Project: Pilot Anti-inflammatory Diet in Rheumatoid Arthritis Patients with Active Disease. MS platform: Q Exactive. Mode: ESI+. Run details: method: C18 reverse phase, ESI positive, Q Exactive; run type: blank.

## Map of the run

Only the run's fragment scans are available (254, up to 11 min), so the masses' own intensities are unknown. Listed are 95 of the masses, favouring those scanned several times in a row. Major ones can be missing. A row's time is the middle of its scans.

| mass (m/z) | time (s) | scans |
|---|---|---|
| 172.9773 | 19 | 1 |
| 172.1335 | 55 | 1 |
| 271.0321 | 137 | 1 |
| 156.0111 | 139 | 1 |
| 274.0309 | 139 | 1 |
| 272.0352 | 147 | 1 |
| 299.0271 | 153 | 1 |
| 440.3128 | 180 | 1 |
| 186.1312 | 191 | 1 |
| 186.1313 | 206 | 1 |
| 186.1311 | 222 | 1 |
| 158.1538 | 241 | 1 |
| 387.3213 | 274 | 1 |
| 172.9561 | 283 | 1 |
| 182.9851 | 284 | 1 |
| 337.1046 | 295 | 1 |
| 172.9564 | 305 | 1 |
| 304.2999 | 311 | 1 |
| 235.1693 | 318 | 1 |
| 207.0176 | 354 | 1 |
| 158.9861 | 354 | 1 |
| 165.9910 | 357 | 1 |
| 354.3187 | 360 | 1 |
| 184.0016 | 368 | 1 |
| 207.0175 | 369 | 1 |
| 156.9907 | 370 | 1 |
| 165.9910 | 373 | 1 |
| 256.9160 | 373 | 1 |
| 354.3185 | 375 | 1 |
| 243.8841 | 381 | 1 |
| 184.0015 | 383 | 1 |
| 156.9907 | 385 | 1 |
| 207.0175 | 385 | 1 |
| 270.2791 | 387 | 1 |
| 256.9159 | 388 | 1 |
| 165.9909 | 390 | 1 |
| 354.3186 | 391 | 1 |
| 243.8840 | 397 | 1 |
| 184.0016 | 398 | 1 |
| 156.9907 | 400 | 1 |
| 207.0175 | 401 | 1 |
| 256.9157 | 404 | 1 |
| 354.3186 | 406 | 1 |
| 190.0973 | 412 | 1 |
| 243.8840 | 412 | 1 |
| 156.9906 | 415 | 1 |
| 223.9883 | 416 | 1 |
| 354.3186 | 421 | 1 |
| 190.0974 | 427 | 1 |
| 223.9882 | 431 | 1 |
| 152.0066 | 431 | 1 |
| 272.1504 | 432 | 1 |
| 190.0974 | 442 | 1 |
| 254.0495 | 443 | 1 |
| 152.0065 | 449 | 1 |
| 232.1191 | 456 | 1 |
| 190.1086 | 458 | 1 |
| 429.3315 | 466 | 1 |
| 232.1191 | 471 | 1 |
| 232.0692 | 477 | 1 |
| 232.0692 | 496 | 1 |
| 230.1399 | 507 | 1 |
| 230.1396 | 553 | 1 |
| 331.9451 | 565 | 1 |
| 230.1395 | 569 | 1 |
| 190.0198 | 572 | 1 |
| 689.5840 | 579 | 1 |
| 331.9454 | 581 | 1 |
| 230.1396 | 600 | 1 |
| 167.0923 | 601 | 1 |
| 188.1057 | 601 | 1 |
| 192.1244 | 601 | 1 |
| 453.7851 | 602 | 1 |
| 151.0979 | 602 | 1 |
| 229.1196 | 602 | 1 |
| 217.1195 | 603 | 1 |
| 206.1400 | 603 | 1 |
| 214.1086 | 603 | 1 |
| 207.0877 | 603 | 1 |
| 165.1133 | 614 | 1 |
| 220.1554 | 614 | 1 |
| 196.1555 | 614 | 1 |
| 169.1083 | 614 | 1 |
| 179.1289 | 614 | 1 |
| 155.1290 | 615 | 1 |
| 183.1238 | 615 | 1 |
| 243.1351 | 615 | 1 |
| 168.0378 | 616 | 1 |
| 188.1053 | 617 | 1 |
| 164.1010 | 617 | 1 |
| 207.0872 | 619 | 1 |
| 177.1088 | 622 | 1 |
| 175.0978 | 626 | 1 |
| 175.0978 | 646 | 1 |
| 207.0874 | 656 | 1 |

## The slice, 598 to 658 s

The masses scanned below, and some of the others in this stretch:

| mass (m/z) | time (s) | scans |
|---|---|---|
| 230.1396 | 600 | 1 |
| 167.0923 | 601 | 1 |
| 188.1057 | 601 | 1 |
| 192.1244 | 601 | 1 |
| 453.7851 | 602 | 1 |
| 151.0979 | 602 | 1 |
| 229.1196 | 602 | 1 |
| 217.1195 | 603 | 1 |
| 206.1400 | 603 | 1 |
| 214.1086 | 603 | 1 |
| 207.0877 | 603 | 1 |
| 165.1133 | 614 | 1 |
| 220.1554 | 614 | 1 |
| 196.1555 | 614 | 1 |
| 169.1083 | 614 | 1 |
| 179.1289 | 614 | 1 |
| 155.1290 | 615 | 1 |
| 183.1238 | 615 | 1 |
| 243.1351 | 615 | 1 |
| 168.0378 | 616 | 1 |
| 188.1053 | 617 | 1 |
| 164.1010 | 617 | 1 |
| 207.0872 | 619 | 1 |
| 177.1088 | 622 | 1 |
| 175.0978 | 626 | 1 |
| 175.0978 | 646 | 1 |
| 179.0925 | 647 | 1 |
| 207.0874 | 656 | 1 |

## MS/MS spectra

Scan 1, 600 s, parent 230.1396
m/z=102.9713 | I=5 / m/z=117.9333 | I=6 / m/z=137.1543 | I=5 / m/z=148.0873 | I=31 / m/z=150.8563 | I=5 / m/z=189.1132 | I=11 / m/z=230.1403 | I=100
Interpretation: Ion formula C12H16N5+; adduct and structure open. Another ion of the same compound would help confirm this. (p = 0.96).
Peak formulas, by exact mass: 148.0873 = C8H10N3+; 189.1132 = C10H13N4+; 230.1403 = C12H16N5+ (precursor)

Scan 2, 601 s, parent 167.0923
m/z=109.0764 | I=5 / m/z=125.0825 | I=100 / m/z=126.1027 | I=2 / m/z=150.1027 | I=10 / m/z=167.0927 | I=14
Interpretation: Likely formula C7H10N4O ([M+H]+, ion C7H11N4O+). (p = 0.94). Likely class: Organonitrogen compounds.
Possible structures for C7H10N4O [M+H]+ (probability): CC(=O)Nc1nc(C)nc(C)n1 (in silico): 0.06; CC(=O)Nc1nnc(C)c(C)n1 (in silico): 0.05; N-[6-(methylamino)pyrimidin-4-yl]acetamide, CNc1cc(NC(C)=O)ncn1: 0.04; not listed: 0.85
Peak formulas, by exact mass: 109.0764 = C6H9N2+; 125.0825 = C5H9N4+; 167.0927 = C7H11N4O+ (precursor)

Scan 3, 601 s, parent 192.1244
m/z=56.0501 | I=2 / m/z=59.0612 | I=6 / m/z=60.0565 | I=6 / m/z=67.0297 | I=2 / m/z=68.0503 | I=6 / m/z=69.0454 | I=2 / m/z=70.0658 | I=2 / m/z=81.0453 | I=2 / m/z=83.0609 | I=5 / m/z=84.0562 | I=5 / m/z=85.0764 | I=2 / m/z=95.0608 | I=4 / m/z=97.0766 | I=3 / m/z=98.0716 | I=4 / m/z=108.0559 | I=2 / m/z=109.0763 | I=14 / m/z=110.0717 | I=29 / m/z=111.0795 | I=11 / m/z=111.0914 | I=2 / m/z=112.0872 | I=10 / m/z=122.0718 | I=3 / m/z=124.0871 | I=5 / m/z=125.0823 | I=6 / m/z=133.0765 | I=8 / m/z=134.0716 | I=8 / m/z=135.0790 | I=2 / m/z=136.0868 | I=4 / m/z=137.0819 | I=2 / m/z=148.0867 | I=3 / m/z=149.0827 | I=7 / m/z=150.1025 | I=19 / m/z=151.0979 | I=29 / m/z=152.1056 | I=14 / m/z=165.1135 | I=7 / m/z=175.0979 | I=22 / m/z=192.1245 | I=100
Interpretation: Ion formula C9H14N5+; adduct and structure open. (p = 1.00).
Peak formulas, by exact mass: 56.0501 = C3H6N+; 59.0612 = C2H7N2+; 67.0297 = C3H3N2+; 68.0503 = C4H6N+; 69.0454 = C3H5N2+; 70.0658 = C4H8N+; 81.0453 = C4H5N2+; 83.0609 = C4H7N2+; 84.0562 = C3H6N3+; 85.0764 = C4H9N2+; 95.0608 = C5H7N2+; 97.0766 = C5H9N2+; 98.0716 = C4H8N3+; 108.0559 = C5H6N3+; 109.0763 = C6H9N2+; 110.0717 = C5H8N3+; 111.0914 = C6H11N2+; 112.0872 = C5H10N3+; 122.0718 = C6H8N3+; 124.0871 = C6H10N3+; 125.0823 = C5H9N4+; 133.0765 = C8H9N2+; 134.0716 = C7H8N3+; 136.0868 = C7H10N3+; 137.0819 = C6H9N4+; 148.0867 = C8H10N3+; 149.0827 = C7H9N4+; 150.1025 = C8H12N3+; 151.0979 = C7H11N4+; 152.1056 = C7H12N4+•; 165.1135 = C8H13N4+; 175.0979 = C9H11N4+; 192.1245 = C9H14N5+ (precursor)

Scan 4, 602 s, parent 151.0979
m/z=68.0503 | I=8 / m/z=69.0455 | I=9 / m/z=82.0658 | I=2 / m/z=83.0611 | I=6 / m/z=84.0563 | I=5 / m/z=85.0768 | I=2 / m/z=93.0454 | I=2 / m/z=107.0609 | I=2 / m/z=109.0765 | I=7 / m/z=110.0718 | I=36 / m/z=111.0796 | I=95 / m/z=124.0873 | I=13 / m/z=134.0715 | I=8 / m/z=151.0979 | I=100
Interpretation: Ion formula C7H11N4+; adduct and structure open. (p = 0.99).
Peak formulas, by exact mass: 68.0503 = C4H6N+; 69.0455 = C3H5N2+; 83.0611 = C4H7N2+; 84.0563 = C3H6N3+; 109.0765 = C6H9N2+; 110.0718 = C5H8N3+; 124.0873 = C6H10N3+; 134.0715 = C7H8N3+; 151.0979 = C7H11N4+ (precursor)

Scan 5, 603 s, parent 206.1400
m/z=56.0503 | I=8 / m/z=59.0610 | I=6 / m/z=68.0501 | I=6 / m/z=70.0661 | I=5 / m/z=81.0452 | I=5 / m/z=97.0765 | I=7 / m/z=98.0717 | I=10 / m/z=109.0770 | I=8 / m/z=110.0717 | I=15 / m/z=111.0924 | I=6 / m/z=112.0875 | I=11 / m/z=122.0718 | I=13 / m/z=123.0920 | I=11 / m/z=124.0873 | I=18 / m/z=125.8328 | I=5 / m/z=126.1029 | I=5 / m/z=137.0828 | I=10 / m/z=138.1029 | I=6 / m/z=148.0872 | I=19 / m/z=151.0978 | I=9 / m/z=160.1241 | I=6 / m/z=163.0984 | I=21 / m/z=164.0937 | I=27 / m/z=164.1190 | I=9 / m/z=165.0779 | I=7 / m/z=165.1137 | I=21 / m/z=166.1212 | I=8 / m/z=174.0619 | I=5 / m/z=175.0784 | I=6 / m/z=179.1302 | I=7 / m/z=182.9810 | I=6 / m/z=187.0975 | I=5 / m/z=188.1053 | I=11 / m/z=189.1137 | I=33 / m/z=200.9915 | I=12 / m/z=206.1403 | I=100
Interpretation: Ion formula C10H16N5+; adduct and structure open. (p = 0.99).
Peak formulas, by exact mass: 56.0503 = C3H6N+; 59.0610 = C2H7N2+; 68.0501 = C4H6N+; 70.0661 = C4H8N+; 81.0452 = C4H5N2+; 97.0765 = C5H9N2+; 98.0717 = C4H8N3+; 109.0770 = C6H9N2+; 110.0717 = C5H8N3+; 111.0924 = C6H11N2+; 112.0875 = C5H10N3+; 122.0718 = C6H8N3+; 123.0920 = C7H11N2+; 124.0873 = C6H10N3+; 126.1029 = C6H12N3+; 137.0828 = C6H9N4+; 138.1029 = C7H12N3+; 148.0872 = C8H10N3+; 151.0978 = C7H11N4+; 163.0984 = C8H11N4+; 164.0937 = C7H10N5+; 164.1190 = C9H14N3+; 165.1137 = C8H13N4+; 166.1212 = C8H14N4+•; 179.1302 = C9H15N4+; 188.1053 = C10H12N4+•; 189.1137 = C10H13N4+; 206.1403 = C10H16N5+ (precursor)

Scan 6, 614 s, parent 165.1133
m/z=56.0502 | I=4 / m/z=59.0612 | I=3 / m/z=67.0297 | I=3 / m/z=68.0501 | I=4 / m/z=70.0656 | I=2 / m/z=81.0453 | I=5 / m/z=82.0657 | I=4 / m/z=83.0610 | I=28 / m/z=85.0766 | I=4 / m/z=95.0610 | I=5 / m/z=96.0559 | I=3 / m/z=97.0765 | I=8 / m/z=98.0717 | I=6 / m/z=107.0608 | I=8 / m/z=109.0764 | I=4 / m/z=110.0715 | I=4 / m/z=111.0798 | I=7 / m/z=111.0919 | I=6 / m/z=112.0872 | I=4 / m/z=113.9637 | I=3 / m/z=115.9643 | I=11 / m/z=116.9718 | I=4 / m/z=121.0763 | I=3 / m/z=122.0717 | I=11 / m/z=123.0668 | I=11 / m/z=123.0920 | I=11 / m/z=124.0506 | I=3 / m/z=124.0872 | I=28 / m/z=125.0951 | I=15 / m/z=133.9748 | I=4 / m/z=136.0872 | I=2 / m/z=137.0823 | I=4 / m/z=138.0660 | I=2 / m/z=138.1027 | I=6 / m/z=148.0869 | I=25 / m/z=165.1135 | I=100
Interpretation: Best ion formula, uncertain: C8H13N4+. (p = 0.83).
Peak formulas, by exact mass: 56.0502 = C3H6N+; 59.0612 = C2H7N2+; 67.0297 = C3H3N2+; 68.0501 = C4H6N+; 70.0656 = C4H8N+; 81.0453 = C4H5N2+; 82.0657 = C5H8N+; 83.0610 = C4H7N2+; 85.0766 = C4H9N2+; 95.0610 = C5H7N2+; 96.0559 = C4H6N3+; 97.0765 = C5H9N2+; 98.0717 = C4H8N3+; 107.0608 = C6H7N2+; 109.0764 = C6H9N2+; 110.0715 = C5H8N3+; 111.0919 = C6H11N2+; 112.0872 = C5H10N3+; 121.0763 = C7H9N2+; 122.0717 = C6H8N3+; 123.0668 = C5H7N4+; 123.0920 = C7H11N2+; 124.0872 = C6H10N3+; 136.0872 = C7H10N3+; 137.0823 = C6H9N4+; 138.1027 = C7H12N3+; 148.0869 = C8H10N3+; 165.1135 = C8H13N4+ (precursor)

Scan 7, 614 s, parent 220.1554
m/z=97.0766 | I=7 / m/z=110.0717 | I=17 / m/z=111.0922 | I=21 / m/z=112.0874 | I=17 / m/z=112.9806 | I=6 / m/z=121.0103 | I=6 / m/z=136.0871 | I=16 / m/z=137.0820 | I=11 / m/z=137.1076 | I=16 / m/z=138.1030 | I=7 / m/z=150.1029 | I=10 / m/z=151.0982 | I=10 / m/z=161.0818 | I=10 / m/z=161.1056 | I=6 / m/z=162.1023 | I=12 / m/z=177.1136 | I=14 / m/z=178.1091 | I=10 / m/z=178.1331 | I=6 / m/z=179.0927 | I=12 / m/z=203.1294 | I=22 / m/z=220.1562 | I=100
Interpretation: Ion formula C11H18N5+; adduct and structure open. Another ion of the same compound would help confirm this. (p = 0.94).
Peak formulas, by exact mass: 97.0766 = C5H9N2+; 110.0717 = C5H8N3+; 111.0922 = C6H11N2+; 112.0874 = C5H10N3+; 136.0871 = C7H10N3+; 137.0820 = C6H9N4+; 137.1076 = C8H13N2+; 138.1030 = C7H12N3+; 150.1029 = C8H12N3+; 151.0982 = C7H11N4+; 161.0818 = C8H9N4+; 162.1023 = C9H12N3+; 178.1091 = C8H12N5+; 203.1294 = C11H15N4+; 220.1562 = C11H18N5+ (precursor)

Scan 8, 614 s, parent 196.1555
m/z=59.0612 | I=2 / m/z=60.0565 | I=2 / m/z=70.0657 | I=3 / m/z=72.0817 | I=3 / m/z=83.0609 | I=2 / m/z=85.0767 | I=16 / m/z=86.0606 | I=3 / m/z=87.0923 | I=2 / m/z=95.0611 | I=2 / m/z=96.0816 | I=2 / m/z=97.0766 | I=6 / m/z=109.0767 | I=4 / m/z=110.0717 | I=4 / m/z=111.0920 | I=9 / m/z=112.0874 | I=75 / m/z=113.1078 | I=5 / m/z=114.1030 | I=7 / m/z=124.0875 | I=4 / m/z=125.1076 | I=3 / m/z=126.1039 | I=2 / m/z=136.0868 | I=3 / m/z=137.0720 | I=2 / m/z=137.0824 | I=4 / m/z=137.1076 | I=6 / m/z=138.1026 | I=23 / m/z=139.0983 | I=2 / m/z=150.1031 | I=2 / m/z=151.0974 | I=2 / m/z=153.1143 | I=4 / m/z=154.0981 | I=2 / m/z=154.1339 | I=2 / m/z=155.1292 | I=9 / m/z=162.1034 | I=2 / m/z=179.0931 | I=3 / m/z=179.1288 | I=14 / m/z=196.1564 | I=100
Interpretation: Best ion formula, uncertain: C9H18N5+. (p = 0.73).
Peak formulas, by exact mass: 70.0657 = C4H8N+; 85.0767 = C4H9N2+; 97.0766 = C5H9N2+; 109.0767 = C6H9N2+; 110.0717 = C5H8N3+; 111.0920 = C6H11N2+; 112.0874 = C5H10N3+; 113.1078 = C6H13N2+; 114.1030 = C5H12N3+; 124.0875 = C6H10N3+; 125.1076 = C7H13N2+; 137.0824 = C6H9N4+; 137.1076 = C8H13N2+; 138.1026 = C7H12N3+; 153.1143 = C7H13N4+; 155.1292 = C7H15N4+; 179.1288 = C9H15N4+; 196.1564 = C9H18N5+ (precursor)

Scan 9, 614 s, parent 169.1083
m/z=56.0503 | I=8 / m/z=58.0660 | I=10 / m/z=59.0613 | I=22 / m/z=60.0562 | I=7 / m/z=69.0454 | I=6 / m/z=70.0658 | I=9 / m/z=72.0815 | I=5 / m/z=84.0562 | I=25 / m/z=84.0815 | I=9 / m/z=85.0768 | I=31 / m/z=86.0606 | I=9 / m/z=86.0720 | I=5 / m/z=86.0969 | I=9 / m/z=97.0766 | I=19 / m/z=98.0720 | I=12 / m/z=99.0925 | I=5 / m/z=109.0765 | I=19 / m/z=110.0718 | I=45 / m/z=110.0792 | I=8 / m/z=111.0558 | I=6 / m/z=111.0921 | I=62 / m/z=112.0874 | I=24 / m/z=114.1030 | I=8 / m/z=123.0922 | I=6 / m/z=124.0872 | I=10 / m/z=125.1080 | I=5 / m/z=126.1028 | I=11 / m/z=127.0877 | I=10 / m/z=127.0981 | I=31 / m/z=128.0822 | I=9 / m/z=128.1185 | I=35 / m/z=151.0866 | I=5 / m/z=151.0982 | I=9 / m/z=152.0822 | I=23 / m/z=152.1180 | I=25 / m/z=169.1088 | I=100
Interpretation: Ion formula C7H13N4O+; adduct and structure open. (p = 0.98).
Peak formulas, by exact mass: 56.0503 = C3H6N+; 58.0660 = C3H8N+; 59.0613 = C2H7N2+; 69.0454 = C3H5N2+; 70.0658 = C4H8N+; 72.0815 = C4H10N+; 84.0562 = C3H6N3+; 84.0815 = C5H10N+; 85.0768 = C4H9N2+; 86.0606 = C4H8NO+; 86.0720 = C3H8N3+; 86.0969 = C5H12N+; 97.0766 = C5H9N2+; 98.0720 = C4H8N3+; 99.0925 = C5H11N2+; 109.0765 = C6H9N2+; 110.0718 = C5H8N3+; 111.0558 = C5H7N2O+; 111.0921 = C6H11N2+; 112.0874 = C5H10N3+; 114.1030 = C5H12N3+; 124.0872 = C6H10N3+; 126.1028 = C6H12N3+; 127.0877 = C6H11N2O+; 127.0981 = C5H11N4+; 128.0822 = C5H10N3O+; 151.0982 = C7H11N4+; 152.0822 = C7H10N3O+; 169.1088 = C7H13N4O+ (precursor)

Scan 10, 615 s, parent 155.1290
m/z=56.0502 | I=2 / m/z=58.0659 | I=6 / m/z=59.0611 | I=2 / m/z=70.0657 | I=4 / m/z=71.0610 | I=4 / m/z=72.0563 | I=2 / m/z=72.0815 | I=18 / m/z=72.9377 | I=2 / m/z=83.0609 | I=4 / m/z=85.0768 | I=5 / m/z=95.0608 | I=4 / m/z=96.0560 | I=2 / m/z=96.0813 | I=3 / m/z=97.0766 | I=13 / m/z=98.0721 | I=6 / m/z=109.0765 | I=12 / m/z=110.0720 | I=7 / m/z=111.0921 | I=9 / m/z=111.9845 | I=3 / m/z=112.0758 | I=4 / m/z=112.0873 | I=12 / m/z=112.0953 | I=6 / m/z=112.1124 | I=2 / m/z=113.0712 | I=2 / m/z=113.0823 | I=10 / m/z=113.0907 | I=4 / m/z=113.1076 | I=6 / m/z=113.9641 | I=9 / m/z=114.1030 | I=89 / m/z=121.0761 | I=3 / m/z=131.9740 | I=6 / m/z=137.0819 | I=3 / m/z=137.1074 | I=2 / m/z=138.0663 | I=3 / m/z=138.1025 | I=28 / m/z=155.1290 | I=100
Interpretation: Ion formula C7H15N4+; adduct and structure open. (p = 1.00).
Peak formulas, by exact mass: 58.0659 = C3H8N+; 70.0657 = C4H8N+; 72.0815 = C4H10N+; 83.0609 = C4H7N2+; 85.0768 = C4H9N2+; 95.0608 = C5H7N2+; 97.0766 = C5H9N2+; 98.0721 = C4H8N3+; 109.0765 = C6H9N2+; 110.0720 = C5H8N3+; 111.0921 = C6H11N2+; 112.0873 = C5H10N3+; 113.0823 = C4H9N4+; 113.1076 = C6H13N2+; 114.1030 = C5H12N3+; 138.1025 = C7H12N3+; 155.1290 = C7H15N4+ (precursor)

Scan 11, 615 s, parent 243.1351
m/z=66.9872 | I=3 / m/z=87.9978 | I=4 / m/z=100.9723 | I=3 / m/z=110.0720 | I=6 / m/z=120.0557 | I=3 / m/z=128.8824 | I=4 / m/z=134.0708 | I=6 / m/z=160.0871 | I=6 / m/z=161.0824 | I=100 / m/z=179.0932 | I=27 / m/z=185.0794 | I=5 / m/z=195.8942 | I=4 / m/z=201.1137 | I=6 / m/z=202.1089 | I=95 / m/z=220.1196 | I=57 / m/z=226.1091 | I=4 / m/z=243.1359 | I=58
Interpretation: Ion formula C12H15N6+; adduct and structure open. Another ion of the same compound would help confirm this. (p = 0.98).
Peak formulas, by exact mass: 110.0720 = C5H8N3+; 134.0708 = C7H8N3+; 160.0871 = C9H10N3+; 161.0824 = C8H9N4+; 201.1137 = C11H13N4+; 202.1089 = C10H12N5+; 243.1359 = C12H15N6+ (precursor)

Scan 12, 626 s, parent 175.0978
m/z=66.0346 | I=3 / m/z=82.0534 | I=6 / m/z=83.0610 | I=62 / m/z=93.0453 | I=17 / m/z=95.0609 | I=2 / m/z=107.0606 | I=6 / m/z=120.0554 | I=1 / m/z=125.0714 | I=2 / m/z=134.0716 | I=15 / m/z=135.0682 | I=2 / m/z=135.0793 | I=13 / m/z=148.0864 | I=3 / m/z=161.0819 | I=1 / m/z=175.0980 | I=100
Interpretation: Ion formula C9H11N4+; adduct and structure open. (p = 1.00).
Possible structures (probability): Cc1nccn1C(CC#N)CC#N as [M+H]+ (in silico): 0.11; 2-[(2-methyl-1H-imidazol-3-ium-3-yl)methyl]butanedinitrile, Cc1[nH]cc[n+]1CC(C#N)CC#N as [M+H]+: 0.03; not listed: 0.86
Peak formulas, by exact mass: 66.0346 = C4H4N+; 83.0610 = C4H7N2+; 93.0453 = C5H5N2+; 107.0606 = C6H7N2+; 134.0716 = C7H8N3+; 135.0793 = C7H9N3+•; 148.0864 = C8H10N3+; 175.0980 = C9H11N4+ (precursor)

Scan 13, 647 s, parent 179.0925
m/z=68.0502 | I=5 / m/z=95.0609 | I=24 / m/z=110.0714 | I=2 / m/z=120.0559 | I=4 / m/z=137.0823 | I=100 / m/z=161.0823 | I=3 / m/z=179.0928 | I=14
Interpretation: Ion formula C8H11N4O+; adduct and structure open. (p = 1.00).
Peak formulas, by exact mass: 68.0502 = C4H6N+; 95.0609 = C5H7N2+; 120.0559 = C6H6N3+; 137.0823 = C6H9N4+; 179.0928 = C8H11N4O+ (precursor)

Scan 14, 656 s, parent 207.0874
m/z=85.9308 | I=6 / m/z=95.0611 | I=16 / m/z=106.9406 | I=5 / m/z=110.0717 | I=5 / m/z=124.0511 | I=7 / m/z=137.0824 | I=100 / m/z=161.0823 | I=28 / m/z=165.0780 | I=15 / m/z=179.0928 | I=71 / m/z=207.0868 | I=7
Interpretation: Ion formula C9H11N4O2+; adduct and structure open. (p = 0.99).
Peak formulas, by exact mass: 95.0611 = C5H7N2+; 110.0717 = C5H8N3+; 124.0511 = C5H6N3O+; 137.0824 = C6H9N4+; 161.0823 = C8H9N4+; 165.0780 = C7H9N4O+; 179.0928 = C8H11N4O+; 207.0868 = C9H11N4O2+ (precursor)

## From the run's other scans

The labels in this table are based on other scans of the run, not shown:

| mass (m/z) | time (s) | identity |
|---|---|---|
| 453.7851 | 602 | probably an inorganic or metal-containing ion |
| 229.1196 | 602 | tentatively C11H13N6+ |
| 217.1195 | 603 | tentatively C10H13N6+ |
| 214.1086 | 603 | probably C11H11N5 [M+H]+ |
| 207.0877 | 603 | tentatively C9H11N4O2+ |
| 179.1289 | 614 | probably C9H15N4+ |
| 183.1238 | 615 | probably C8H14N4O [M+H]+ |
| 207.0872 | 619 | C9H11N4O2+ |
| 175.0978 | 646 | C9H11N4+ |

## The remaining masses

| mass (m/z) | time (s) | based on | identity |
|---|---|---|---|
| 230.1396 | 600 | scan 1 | probably C12H16N5+ |
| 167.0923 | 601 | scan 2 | probably C7H10N4O [M+H]+ |
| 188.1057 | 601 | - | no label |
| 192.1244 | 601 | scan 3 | C9H14N5+ |
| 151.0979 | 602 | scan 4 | C7H11N4+ |
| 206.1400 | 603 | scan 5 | C10H16N5+ |
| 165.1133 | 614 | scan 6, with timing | probably [M+H-H2O]+ of the molecule that gives 183.1238 (C8H14N4O) |
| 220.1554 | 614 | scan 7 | probably C11H18N5+ |
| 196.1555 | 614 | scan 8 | tentatively C9H18N5+ |
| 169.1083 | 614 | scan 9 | C7H13N4O+ |
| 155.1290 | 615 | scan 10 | C7H15N4+ |
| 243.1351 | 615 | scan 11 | probably C12H15N6+ |
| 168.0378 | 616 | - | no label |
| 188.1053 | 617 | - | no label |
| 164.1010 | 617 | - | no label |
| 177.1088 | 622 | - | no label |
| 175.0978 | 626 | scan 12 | C9H11N4+ |
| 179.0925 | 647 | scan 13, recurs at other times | C8H11N4O+ (perhaps background, or a peak's tail) |
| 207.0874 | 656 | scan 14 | C9H11N4O2+ |

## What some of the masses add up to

- At 615 s, 2 masses probably come from one molecule, C8H14N4O: 183.1238 [M+H]+ and 165.1133 [M+H-H2O]+.